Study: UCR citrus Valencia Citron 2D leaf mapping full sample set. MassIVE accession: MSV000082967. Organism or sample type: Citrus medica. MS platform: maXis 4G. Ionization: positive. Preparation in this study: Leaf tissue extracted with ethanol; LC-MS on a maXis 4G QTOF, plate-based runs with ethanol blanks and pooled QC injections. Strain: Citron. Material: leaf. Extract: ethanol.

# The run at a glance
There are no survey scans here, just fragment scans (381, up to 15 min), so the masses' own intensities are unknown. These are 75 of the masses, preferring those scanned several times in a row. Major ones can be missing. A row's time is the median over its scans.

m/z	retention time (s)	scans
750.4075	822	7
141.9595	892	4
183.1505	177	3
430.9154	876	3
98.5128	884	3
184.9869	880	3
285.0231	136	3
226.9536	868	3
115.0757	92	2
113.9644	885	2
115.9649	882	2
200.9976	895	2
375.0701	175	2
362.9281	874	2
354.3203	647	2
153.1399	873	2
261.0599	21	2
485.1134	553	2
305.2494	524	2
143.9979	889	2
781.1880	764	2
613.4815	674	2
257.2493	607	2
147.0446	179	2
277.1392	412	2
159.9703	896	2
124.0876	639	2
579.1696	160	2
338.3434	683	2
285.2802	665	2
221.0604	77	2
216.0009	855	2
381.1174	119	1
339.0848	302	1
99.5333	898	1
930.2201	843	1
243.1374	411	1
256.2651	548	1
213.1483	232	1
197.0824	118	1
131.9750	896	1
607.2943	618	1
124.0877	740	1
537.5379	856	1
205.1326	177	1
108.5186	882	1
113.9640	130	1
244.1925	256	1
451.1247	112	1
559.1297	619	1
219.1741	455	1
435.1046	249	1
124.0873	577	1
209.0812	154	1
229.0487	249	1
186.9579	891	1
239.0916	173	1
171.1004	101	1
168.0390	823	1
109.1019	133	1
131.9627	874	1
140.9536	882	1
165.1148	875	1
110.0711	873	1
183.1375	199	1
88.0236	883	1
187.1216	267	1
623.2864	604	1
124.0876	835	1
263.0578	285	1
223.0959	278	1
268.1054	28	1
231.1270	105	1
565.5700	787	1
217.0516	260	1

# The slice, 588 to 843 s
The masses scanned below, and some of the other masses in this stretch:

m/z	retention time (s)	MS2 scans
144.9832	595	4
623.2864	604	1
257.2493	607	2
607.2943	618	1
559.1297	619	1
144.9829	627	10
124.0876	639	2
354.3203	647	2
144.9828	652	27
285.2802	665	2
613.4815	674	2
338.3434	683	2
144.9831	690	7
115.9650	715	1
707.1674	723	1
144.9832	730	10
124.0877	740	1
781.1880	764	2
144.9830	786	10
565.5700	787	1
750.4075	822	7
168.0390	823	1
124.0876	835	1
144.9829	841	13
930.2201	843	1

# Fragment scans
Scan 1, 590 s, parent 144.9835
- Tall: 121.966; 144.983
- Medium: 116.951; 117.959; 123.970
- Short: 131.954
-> Ion formula probably C5H2N2NaS+. A better scan would help confirm this.

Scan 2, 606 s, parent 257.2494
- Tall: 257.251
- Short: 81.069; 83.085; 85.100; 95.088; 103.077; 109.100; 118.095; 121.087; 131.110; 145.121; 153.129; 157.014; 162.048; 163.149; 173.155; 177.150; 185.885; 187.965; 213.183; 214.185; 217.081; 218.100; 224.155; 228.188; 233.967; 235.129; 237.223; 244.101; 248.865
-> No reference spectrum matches. No formula scored well.

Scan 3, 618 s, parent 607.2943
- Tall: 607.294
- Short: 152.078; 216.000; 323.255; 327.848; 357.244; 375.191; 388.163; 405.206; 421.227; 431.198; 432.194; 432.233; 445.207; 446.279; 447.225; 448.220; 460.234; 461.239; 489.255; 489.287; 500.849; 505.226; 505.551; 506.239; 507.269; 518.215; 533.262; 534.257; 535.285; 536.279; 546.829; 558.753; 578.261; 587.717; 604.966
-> Ion formula probably C36H39N4O5+. A better scan would help confirm this.
Assigned peaks: m/z 375.191 C20H27N2O5+; m/z 388.163 C23H22N3O3+; m/z 421.227 C29H29N2O+ (C7H10N2O4 lost); m/z 432.194 C30H26NO2+ (C6H13N3O3 lost); m/z 432.233 C31H30NO+ (C5H9N3O4 lost); m/z 447.225 C27H31N2O4+ (C9H8N2O lost); m/z 448.220 C26H30N3O4+ (C10H9NO lost); m/z 461.239 C28H33N2O4+ (C8H6N2O lost); m/z 489.255 C33H33N2O2+ (C3H6N2O3 lost); m/z 505.226 C31H29N4O3+ (C5H10O2 lost); m/z 506.239 C32H32N3O3+ (C4H7NO2 lost); m/z 536.279 C35H38NO4+ (CHN3O lost); m/z 578.261 C35H36N3O5+ (CH3N lost); m/z 607.294 C36H39N4O5+ precursor
Chance of each structure for C36H38N4O5 [M+H]+: C=CC1=C(C)C2=NC1=CC1=NC(=CC3=NC(=Cc4[nH]c(c(=C(C)O)c4C)=C2)C(C)=C3CCC(=O)OC)C(CCC(=O)OC)=C1C: 13%; C=CC1=C(C)C2=NC1=Cc1[nH]c(c(=C(C)O)c1C)=CC1=NC(=CC3=NC(=C2)C(C)=C3CCC(=O)OC)C(CCC(=O)OC)=C1C: 12%; C=Cc1c(C)c2cc3[nH]c(c(C)c3C=C)c(=O)c3nc(cc4[nH]c(cc1[nH]2)c(C)c4CCC(=O)OC)C(CCC(=O)OC)=C3C: 7%; C=Cc1c(C)c2cc3nc(cc4[nH]c(cc5nc(cc1[nH]2)C1(C)OC51C=C)c(C)c4CCC(=O)OC)C(CCC(=O)OC)=C3C: 6%; C=CC1=C(C)C2=NC1=CC1=C(O)C(C)(C=C)C(=CC3=NC(=CC4=NC(=C2)C(C)=C4CCC(=O)OC)C(CCC(=O)OC)=C3C)N1: 4%; other: 58%

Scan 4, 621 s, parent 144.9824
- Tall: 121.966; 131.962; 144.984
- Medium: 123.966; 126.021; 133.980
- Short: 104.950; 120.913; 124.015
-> Likely inorganic or metal-containing ion.

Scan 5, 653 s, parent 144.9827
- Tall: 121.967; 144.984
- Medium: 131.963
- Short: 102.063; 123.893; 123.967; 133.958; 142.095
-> Likely inorganic or metal-containing ion.

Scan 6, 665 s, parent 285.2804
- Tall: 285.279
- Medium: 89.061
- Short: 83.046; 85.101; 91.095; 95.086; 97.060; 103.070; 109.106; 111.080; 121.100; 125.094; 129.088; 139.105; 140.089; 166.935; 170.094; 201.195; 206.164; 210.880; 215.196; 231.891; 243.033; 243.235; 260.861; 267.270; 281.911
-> Ion formula probably C18H37O2+.

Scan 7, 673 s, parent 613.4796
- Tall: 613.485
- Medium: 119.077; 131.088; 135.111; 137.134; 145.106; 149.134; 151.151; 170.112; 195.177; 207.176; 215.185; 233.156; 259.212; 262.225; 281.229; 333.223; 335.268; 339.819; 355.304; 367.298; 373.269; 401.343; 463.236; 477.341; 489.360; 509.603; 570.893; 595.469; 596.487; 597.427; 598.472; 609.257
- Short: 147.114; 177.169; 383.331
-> Ion formula probably C39H65O5+. A better scan would help confirm this. Some main peaks are unassigned, so the spectrum may be mixed.

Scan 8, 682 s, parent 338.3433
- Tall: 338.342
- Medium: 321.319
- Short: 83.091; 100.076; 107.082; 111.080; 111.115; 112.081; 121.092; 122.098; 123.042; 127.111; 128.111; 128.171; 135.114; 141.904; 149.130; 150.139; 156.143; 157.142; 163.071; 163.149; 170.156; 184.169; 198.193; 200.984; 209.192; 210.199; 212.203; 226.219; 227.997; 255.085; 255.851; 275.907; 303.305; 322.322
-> Ion formula probably C22H44NO+.

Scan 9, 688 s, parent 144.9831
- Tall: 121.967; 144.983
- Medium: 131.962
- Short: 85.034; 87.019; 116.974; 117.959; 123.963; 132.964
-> Ion formula probably C5H2N2NaS+. A better scan would help confirm this.

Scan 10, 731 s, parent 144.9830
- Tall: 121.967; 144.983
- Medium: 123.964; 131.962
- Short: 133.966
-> Likely inorganic or metal-containing ion.

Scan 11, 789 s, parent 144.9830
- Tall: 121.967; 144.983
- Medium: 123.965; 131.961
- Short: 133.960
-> Likely inorganic or metal-containing ion.

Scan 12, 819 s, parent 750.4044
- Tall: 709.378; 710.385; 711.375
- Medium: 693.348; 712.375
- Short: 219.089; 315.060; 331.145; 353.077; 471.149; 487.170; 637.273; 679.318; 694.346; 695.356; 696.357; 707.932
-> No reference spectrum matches. Formula candidates: C37H61NNaO13+ 0.11.

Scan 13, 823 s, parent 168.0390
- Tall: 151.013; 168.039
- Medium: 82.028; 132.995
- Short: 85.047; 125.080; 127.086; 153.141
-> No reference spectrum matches. Formula candidates: C6H6N3O3+ 0.90. If right, neutral C6H5N3O3, [M+H]+. Precursor loses NH3 to 151.013.

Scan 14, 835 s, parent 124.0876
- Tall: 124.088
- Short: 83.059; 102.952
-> Ion formula probably C6H10N3+. A better scan would help confirm this.
Assigned peaks: m/z 83.059 C4H7N2+ (C2H3N lost); m/z 124.088 C6H10N3+ precursor

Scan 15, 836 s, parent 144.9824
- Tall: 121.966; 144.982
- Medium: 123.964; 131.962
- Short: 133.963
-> Likely inorganic or metal-containing ion.

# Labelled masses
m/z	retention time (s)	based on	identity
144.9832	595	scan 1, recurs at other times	tentatively C5H2N2NaS+ (perhaps background, or a peak's tail)
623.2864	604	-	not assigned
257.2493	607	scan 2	not assigned
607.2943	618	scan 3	tentatively C36H39N4O5+
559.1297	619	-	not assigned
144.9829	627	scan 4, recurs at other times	probably an inorganic or metal-containing ion (perhaps background, or a peak's tail)
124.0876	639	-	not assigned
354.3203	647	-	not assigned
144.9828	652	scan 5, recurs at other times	probably an inorganic or metal-containing ion (perhaps background, or a peak's tail)
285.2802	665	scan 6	tentatively C18H37O2+
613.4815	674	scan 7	tentatively C39H65O5+ (the spectrum may be mixed)
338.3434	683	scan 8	tentatively C22H44NO+
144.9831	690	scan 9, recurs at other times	tentatively C5H2N2NaS+ (perhaps background, or a peak's tail)
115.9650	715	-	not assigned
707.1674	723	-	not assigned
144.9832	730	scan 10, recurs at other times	probably an inorganic or metal-containing ion (perhaps background, or a peak's tail)
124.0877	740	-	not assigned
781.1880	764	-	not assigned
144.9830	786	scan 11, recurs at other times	probably an inorganic or metal-containing ion (perhaps background, or a peak's tail)
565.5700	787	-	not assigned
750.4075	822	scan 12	not assigned
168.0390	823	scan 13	not assigned
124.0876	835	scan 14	tentatively C6H10N3+
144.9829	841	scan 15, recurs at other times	probably an inorganic or metal-containing ion (perhaps background, or a peak's tail)
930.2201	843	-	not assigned